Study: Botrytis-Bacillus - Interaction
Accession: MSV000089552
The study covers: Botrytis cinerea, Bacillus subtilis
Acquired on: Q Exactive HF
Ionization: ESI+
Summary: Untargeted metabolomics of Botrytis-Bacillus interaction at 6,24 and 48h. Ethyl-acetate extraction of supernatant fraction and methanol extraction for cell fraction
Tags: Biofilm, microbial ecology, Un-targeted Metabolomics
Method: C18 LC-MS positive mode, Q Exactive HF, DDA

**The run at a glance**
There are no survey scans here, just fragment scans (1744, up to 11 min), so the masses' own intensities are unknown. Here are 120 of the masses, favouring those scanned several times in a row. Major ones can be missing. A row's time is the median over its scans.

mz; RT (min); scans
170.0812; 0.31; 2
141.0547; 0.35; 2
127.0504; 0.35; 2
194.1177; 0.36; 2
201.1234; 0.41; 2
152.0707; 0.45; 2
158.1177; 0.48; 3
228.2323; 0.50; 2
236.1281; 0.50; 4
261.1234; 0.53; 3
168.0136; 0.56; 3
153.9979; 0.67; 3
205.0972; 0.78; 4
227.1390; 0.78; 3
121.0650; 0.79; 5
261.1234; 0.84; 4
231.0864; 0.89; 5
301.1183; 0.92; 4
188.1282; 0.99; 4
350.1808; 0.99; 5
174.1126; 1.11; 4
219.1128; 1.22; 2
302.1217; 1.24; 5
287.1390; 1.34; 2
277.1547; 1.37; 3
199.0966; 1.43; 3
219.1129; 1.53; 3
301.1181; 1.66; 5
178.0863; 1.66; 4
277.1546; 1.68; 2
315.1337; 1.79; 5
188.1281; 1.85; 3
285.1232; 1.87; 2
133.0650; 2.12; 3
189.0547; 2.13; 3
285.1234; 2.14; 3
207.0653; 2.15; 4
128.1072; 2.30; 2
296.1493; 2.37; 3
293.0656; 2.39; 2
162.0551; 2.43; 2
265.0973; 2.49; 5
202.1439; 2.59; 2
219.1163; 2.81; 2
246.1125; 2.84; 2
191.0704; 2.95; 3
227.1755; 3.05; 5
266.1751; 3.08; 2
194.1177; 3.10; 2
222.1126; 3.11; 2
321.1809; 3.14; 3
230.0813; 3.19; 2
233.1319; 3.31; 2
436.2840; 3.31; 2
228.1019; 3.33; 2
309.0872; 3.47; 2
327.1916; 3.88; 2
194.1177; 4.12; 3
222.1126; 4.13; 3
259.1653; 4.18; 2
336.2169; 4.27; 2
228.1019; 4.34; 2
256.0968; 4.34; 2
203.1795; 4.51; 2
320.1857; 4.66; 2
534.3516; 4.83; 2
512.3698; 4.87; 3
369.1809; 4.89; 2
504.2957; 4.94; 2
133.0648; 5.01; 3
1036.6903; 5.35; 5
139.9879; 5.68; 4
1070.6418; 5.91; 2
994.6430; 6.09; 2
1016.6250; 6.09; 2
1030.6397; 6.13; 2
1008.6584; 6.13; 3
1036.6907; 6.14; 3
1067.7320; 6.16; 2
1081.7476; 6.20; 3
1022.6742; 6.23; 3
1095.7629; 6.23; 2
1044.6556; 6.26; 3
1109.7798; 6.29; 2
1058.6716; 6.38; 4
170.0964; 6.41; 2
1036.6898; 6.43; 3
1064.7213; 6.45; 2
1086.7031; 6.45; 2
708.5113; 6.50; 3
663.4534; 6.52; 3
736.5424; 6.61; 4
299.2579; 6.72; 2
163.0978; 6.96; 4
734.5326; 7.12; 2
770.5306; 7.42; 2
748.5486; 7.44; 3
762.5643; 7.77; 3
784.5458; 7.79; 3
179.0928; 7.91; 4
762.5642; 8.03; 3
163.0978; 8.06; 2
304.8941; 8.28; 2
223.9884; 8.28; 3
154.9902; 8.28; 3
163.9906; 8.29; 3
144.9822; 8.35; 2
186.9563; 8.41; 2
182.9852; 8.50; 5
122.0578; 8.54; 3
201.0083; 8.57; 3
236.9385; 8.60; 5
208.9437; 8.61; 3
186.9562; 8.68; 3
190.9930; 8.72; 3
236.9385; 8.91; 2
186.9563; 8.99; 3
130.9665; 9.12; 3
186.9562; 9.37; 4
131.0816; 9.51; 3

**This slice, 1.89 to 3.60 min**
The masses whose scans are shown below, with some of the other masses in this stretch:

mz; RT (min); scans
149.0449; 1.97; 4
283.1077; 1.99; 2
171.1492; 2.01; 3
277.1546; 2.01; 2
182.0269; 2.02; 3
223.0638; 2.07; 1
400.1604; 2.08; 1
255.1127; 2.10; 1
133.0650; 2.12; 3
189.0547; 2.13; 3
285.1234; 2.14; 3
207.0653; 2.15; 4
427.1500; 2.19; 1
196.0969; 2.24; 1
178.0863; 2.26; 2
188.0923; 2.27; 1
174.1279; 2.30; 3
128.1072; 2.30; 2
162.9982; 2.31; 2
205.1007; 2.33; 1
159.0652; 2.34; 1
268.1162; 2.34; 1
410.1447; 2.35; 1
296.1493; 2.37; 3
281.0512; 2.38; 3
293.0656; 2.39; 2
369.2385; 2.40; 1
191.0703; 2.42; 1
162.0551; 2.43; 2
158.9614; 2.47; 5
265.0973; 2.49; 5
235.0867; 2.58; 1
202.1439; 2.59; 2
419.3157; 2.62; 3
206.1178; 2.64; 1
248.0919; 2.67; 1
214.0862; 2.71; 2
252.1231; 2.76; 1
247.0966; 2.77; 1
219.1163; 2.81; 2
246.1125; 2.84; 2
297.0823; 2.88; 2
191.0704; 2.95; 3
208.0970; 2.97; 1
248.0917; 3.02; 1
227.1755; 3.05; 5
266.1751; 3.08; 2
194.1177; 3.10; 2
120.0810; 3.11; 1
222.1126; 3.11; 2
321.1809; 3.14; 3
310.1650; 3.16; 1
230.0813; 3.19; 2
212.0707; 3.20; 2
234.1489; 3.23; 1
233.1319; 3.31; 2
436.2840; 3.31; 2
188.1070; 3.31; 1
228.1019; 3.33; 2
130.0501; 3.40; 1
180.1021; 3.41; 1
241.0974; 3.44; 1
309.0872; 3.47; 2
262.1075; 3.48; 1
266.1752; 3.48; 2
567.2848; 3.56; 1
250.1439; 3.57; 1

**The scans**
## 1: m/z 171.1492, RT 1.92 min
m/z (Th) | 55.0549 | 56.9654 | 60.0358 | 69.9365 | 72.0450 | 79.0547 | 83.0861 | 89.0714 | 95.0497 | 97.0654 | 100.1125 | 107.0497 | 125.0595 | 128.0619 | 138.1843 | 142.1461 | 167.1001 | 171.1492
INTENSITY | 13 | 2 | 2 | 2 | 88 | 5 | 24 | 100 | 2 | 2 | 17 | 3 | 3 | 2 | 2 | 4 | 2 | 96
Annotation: Ion C9H19N2O+, likely [M+H]+ of C9H18N2O; structure open. Estimated probability 0.89.
Peaks:
171.1492 precursor
100.1125 C6H14N+ (C3H5NO lost)
89.0714 C3H9N2O+ (C6H10 lost)
83.0861 C6H11+ (C3H8N2O lost)
79.0547 C6H7+
72.0450 C3H6NO+ (C6H13N lost)
55.0549 C4H7+ (C5H12N2O lost)
Candidates for C9H18N2O [M+H]+, with the chance of each:
3-Cyclohexyl-1,1-dimethylurea, CN(C)C(=O)NC1CCCCC1: 27%
other: 73%

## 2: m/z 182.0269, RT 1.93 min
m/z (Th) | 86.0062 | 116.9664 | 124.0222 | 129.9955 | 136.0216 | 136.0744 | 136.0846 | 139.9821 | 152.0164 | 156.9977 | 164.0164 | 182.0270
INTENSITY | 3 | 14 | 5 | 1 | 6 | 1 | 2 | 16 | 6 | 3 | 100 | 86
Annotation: Ion C8H8NO2S+, likely [M+H]+ of C8H7NO2S; structure open. Estimated probability 0.89.
Peaks:
182.0270 precursor
164.0164 C8H6NOS+ (H2O lost)
152.0164 C7H6NOS+ (CH2O lost)
136.0216 C7H6NS+ (CH2O2 lost)
124.0222 C6H6NS+ (C2H2O2 lost)
Candidates for C8H7NO2S [M+H]+, with the chance of each:
OCc1ccc(-c2nccs2)o1 (in silico): 21%
other: 79%

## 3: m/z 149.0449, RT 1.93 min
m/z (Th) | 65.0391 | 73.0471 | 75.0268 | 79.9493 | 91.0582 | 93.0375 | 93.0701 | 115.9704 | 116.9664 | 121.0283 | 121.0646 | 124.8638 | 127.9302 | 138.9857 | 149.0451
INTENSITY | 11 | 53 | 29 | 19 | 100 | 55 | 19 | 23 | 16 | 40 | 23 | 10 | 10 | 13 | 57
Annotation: Not annotated.

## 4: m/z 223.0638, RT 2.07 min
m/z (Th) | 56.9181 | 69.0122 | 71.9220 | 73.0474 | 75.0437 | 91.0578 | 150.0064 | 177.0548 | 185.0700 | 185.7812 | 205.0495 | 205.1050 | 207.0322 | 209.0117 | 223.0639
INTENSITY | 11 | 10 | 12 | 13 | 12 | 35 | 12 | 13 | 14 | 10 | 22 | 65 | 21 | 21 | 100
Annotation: Likely metal adduct ion. A better scan would help confirm this. Estimated probability 0.82.

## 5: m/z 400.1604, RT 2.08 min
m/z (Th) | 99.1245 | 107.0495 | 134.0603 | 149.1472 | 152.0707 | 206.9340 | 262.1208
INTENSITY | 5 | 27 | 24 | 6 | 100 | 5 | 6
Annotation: Ion formula C18H26NO9+; adduct and structure open. Estimated probability 0.96.
Peaks:
152.0707 C8H10NO2+
134.0603 C8H8NO+
107.0495 C7H7O+

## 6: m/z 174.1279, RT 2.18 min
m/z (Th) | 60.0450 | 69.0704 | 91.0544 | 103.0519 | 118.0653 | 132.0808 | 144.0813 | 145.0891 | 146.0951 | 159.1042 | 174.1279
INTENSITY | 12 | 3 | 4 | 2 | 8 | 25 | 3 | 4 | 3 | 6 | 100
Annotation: [M+H]+ of C12H15N, probably 2,2,4-Trimethyl-1,2-dihydroquinoline, CC1=CC(C)(C)Nc2ccccc21. Estimated probability 0.82.
Peaks:
174.1279 precursor
159.1042 C11H13N+•
145.0891 C10H11N+•
144.0813 C10H10N+ (C2H6 lost)
132.0808 C9H10N+ (C3H6 lost)
118.0653 C8H8N+ (C4H8 lost)
91.0544 C7H7+ (C5H9N lost)
69.0704 C5H9+ (C7H7N lost)
Candidates for C12H15N [M+H]+, with the chance of each:
2,2,4-Trimethyl-1,2-dihydroquinoline, CC1=CC(C)(C)Nc2ccccc21: 82%
other: 18%

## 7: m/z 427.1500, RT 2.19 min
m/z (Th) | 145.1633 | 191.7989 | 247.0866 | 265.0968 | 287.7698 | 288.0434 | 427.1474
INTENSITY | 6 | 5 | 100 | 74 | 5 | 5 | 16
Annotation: Best ion formula, uncertain: C22H23N2O7+. Estimated probability 0.82.
Peaks:
427.1474 precursor
265.0968 C16H13N2O2+ (C6H10O5 lost)
247.0866 C16H11N2O+ (C6H12O6 lost)

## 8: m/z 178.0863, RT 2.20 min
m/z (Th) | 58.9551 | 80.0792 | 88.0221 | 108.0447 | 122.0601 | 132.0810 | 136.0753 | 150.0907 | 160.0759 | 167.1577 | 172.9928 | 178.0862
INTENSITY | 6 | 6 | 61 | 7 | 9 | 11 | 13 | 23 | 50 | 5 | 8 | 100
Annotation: Ion formula C10H12NO2+; adduct and structure open. Estimated probability 0.99.
Peaks:
178.0862 precursor
160.0759 C10H10NO+ (H2O lost)
150.0907 C9H12NO+ (CO lost)
136.0753 C8H10NO+ (C2H2O lost)
132.0810 C9H10N+ (CH2O2 lost)
122.0601 C7H8NO+ (C3H4O lost)
108.0447 C6H6NO+ (C4H6O lost)

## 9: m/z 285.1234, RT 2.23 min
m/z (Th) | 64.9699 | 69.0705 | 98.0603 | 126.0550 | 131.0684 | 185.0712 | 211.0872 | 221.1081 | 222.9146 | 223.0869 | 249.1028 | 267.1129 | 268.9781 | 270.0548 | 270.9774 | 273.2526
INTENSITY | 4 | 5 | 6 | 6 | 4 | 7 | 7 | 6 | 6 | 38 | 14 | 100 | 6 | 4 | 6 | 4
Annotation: Tentatively Fusarindole D, O=C(CCC(O)CO)c1nccc2c1[nH]c1ccccc12 or a related isomer (C16H16N2O3, [M+H]+). Estimated probability 0.51.
Peaks:
267.1129 C16H15N2O2+ (H2O lost)
249.1028 C16H13N2O+ (2 H2O lost)
223.0869 C14H11N2O+ (C2H6O2 lost)
221.1081 C15H13N2+ (CH2O2 + H2O lost)
211.0872 C13H11N2O+ (C3H6O2 lost)
185.0712 C11H9N2O+ (C5H8O2 lost)
126.0550 C6H8NO2+ (C10H9NO lost)
98.0603 C5H8NO+ (C11H9NO2 lost)
69.0705 C5H9+
Candidates for C16H16N2O3 [M+H]+, with the chance of each:
Fusarindole D, O=C(CCC(O)CO)c1nccc2c1[nH]c1ccccc12: 31%
Fusarindole E, O=C(c1nccc2c1[nH]c1ccccc12)C(O)CCCO: 8%
CC(O)C(O)CC(=O)c1nccc2c1[nH]c1ccccc12 (in silico): 3%
other: 58%

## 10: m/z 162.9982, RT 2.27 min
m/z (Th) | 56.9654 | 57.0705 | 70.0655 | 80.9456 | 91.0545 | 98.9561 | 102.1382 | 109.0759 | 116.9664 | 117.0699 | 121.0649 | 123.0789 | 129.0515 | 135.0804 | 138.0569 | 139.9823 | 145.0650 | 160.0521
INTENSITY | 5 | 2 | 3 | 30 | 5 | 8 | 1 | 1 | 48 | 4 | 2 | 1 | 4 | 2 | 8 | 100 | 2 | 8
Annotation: Likely inorganic or metal-containing ion. Estimated probability 0.80.

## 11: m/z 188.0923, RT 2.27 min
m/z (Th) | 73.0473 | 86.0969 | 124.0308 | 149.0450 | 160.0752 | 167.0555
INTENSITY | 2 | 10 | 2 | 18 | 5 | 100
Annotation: Likely siloxane background ion. Estimated probability 0.95.

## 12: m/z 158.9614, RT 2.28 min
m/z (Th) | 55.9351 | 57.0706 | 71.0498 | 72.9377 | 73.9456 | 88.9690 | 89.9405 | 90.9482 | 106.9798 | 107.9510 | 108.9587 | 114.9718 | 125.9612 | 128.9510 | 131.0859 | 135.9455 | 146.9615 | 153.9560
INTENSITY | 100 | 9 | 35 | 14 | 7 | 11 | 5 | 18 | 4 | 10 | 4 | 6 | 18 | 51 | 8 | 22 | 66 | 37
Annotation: Likely salt cluster ion. Estimated probability 0.80.

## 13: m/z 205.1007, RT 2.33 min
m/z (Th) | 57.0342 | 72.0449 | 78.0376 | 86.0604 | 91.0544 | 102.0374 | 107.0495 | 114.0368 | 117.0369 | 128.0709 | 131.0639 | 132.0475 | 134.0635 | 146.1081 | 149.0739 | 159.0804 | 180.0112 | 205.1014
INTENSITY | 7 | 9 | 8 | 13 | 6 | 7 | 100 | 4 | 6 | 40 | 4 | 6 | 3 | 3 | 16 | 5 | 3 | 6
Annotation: Ion C8H17N2O2S+, likely [M+H]+ of C8H16N2O2S; structure open. A better scan would help confirm this. Estimated probability 0.88.
Peaks:
205.1014 precursor
149.0739 C5H13N2OS+ (C3H4O lost)
132.0475 C5H10NOS+ (C3H7NO lost)
128.0709 C6H10NO2+ (C2H7NS lost)
117.0369 C5H9OS+ (C3H8N2O lost)
114.0368 C5H8NS+ (C3H9NO2 lost)
107.0495 C7H7O+
102.0374 C4H8NS+ (C4H9NO2 lost)
91.0544 C7H7+
86.0604 C4H8NO+ (C4H9NOS lost)
78.0376 C2H8NS+ (C6H9NO2 lost)
72.0449 C3H6NO+ (C5H11NOS lost)
57.0342 C3H5O+ (C5H12N2OS lost)

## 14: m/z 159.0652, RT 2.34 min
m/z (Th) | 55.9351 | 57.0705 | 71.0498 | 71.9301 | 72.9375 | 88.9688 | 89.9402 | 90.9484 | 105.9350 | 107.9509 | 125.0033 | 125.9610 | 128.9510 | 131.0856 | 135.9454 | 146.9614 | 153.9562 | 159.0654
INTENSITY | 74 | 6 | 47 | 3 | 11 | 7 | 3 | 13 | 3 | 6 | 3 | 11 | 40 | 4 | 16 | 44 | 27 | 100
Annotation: Best ion formula, uncertain: C7H11O4+. This ion alone may not settle the call. Much of the strong signal is not assigned to this ion.

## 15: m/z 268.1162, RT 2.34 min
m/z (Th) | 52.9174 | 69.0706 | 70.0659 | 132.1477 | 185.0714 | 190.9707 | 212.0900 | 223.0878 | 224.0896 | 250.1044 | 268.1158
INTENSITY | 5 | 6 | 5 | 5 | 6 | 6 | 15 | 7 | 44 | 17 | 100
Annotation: Ion formula C16H15N2O2+; adduct and structure open. The selected precursor is its M+1 isotope peak.

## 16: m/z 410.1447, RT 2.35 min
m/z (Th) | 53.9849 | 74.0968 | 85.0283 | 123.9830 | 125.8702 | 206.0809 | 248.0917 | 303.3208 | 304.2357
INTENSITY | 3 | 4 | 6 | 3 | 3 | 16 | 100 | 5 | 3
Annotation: Ion C19H24NO9+, likely [M+H]+ of C19H23NO9; structure open. Estimated probability 0.88.
Peaks:
248.0917 C13H14NO4+ (C6H10O5 lost)
206.0809 C11H12NO3+
85.0283 C4H5O2+
74.0968 C4H12N+

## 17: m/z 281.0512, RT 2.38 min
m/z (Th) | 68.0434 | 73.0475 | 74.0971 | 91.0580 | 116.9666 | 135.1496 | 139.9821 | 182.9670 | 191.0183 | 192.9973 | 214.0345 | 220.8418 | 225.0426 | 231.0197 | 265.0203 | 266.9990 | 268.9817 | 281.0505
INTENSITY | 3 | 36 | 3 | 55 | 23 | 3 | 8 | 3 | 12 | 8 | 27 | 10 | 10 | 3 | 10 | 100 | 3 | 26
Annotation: Likely siloxane background ion. Estimated probability 0.95.

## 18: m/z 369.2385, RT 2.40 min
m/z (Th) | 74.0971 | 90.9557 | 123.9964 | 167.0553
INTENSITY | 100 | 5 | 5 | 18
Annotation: Best ion formula, uncertain: C19H33N2O5+. Estimated probability 0.58.
Peaks:
74.0971 C4H12N+
Candidates for C19H32N2O5 [M+H]+, with the chance of each:
Perindopril, CCCC(NC(C)C(=O)N1C(C(=O)O)CC2CCCCC21)C(=O)OCC: 10%
other: 90%

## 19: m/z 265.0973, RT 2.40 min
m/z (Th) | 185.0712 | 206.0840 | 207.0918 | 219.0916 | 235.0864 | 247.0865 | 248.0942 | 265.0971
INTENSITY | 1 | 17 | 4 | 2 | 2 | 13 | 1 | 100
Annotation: [M+H]+ of C16H12N2O2, probably Perlolyrine, OCc1ccc(-c2nccc3c2[nH]c2ccccc23)o1. Estimated probability 0.73.
Peaks:
265.0971 precursor
247.0865 C16H11N2O+ (H2O lost)
235.0864 C15H11N2O+ (CH2O lost)
219.0916 C15H11N2+ (CH2O2 lost)
207.0918 C14H11N2+ (C2H2O2 lost)
206.0840 C14H10N2+•
185.0712 C11H9N2O+ (C5H4O lost)
Candidates for C16H12N2O2 [M+H]+, with the chance of each:
Perlolyrine, OCc1ccc(-c2nccc3c2[nH]c2ccccc23)o1: 73%
other: 27%

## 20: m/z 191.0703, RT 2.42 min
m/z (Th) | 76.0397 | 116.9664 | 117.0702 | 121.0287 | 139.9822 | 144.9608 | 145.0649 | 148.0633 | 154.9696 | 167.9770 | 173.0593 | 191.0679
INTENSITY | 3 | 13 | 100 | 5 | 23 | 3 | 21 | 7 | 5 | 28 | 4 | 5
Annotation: Ion formula C11H11O3+; adduct and structure open. A better scan would help confirm this. Estimated probability 0.98.
Peaks:
173.0593 C11H9O2+ (H2O lost)
145.0649 C10H9O+ (CH2O2 lost)
121.0287 C7H5O2+ (C4H6O lost)
117.0702 C9H9+ (C2H2O3 lost)

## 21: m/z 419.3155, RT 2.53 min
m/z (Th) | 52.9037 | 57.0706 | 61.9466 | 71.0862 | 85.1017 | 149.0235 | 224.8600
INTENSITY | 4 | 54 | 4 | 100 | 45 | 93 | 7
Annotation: Ion C26H43O4+, likely [M+H]+ of C26H42O4; structure open. Estimated probability 0.98.
Peaks:
149.0235 C8H5O3+
85.1017 C6H13+
71.0862 C5H11+
57.0706 C4H9+

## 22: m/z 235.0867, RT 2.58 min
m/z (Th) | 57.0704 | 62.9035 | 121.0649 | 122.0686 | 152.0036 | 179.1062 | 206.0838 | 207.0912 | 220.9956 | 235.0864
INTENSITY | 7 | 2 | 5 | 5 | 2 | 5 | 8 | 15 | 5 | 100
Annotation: Best ion formula, uncertain: C15H11N2O+.

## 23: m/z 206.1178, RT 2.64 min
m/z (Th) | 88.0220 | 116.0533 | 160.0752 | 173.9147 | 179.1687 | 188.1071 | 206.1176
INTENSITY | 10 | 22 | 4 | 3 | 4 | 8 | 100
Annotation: Ion formula C12H16NO2+; adduct and structure open. A better scan would help confirm this.

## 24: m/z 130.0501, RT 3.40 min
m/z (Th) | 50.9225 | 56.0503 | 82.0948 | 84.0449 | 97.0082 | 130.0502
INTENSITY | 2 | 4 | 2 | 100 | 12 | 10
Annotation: Ion C5H8NO3+, likely [M+H]+ of C5H7NO3; structure open. Estimated probability 0.81.
Peaks:
130.0502 precursor
84.0449 C4H6NO+ (CH2O2 lost)
56.0503 C3H6N+ (C2H2O3 lost)
Candidates for C5H7NO3 [M+H]+, with the chance of each:
5-hydroxy-2,3-dihydro-1H-pyrrole-2-carboxylic acid, O=C(O)C1CC=C(O)N1: 24%
Pyroglutamic acid, O=C1CCC(C(=O)O)N1: 9%
2-methylidene-1,3-oxazolidine-4-carboxylic acid, C=C1NC(C(=O)O)CO1: 6%
other: 61%

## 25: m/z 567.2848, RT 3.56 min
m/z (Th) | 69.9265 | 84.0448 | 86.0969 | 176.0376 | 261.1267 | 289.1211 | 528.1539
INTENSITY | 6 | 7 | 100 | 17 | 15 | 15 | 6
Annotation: Low-mass fragments fit 86.0969 C5H12N+, 84.0448 C4H6NO+.

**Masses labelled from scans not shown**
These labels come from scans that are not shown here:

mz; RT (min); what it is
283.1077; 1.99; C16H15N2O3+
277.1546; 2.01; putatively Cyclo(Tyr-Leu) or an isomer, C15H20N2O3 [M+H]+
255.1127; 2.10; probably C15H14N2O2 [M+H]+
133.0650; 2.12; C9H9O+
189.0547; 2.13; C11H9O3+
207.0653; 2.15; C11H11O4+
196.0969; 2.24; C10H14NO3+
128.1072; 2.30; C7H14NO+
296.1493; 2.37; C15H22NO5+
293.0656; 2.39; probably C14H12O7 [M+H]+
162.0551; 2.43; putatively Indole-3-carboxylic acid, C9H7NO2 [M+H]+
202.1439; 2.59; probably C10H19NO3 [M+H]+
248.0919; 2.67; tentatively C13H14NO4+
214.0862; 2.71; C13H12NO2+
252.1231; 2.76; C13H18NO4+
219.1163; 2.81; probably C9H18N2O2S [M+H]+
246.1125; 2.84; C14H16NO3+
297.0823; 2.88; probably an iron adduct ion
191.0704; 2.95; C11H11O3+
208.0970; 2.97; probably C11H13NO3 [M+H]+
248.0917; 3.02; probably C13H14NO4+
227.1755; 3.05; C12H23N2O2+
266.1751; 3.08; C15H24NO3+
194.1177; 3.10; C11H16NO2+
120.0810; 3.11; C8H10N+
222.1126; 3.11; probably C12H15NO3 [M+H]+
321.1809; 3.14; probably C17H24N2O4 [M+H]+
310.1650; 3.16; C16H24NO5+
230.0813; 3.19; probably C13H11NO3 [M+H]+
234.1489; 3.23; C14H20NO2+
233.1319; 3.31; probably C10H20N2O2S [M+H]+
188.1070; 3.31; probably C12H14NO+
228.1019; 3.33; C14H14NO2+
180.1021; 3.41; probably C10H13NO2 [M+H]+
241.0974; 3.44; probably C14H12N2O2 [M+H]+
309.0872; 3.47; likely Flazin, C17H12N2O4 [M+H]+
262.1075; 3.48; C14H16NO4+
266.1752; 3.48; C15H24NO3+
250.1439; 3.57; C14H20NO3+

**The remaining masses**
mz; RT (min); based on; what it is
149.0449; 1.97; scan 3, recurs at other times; unknown (perhaps background, or a peak's tail)
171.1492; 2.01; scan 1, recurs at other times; probably C9H18N2O [M+H]+ (perhaps background, or a peak's tail)
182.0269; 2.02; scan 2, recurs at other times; probably C8H7NO2S [M+H]+ (perhaps background, or a peak's tail)
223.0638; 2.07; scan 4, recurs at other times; probably a metal adduct ion (perhaps background, or a peak's tail)
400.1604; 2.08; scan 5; C18H26NO9+
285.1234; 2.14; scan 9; tentatively Fusarindole D or an isomer, C16H16N2O3 [M+H]+
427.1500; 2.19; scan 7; tentatively C22H23N2O7+
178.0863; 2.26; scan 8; C10H12NO2+
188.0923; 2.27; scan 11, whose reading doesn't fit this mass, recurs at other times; unknown (perhaps background, or a peak's tail)
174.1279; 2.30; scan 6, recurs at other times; likely 2,2,4-Trimethyl-1,2-dihydroquinoline, C12H15N [M+H]+, usually a lab contaminant (perhaps background, or a peak's tail)
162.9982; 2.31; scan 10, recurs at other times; probably an inorganic or metal-containing ion (perhaps background, or a peak's tail)
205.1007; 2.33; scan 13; probably C8H16N2O2S [M+H]+
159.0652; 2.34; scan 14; tentatively C7H11O4+ (the spectrum may be mixed)
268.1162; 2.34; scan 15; perhaps an isotope peak of C16H15N2O2+
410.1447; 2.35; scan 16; probably C19H23NO9 [M+H]+
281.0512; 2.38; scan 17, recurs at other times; probably a siloxane background ion (perhaps background, or a peak's tail)
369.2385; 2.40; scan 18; tentatively C19H33N2O5+
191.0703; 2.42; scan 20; probably C11H11O3+
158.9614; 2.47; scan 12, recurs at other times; probably a salt cluster ion (perhaps background, or a peak's tail)
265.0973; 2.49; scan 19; likely Perlolyrine, C16H12N2O2 [M+H]+
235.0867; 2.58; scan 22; tentatively C15H11N2O+
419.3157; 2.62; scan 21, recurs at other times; probably C26H42O4 [M+H]+ (perhaps background, or a peak's tail)
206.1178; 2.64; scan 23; probably C12H16NO2+
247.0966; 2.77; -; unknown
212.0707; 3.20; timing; probably [M+H-H2O]+ of the molecule that gives 230.0813 (C13H11NO3)
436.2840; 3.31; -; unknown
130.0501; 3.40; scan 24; probably C5H7NO3 [M+H]+
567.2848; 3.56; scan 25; unknown

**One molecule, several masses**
- At 3.19 min, 2 masses probably come from one molecule, C13H11NO3: 230.0813 [M+H]+ and 212.0707 [M+H-H2O]+.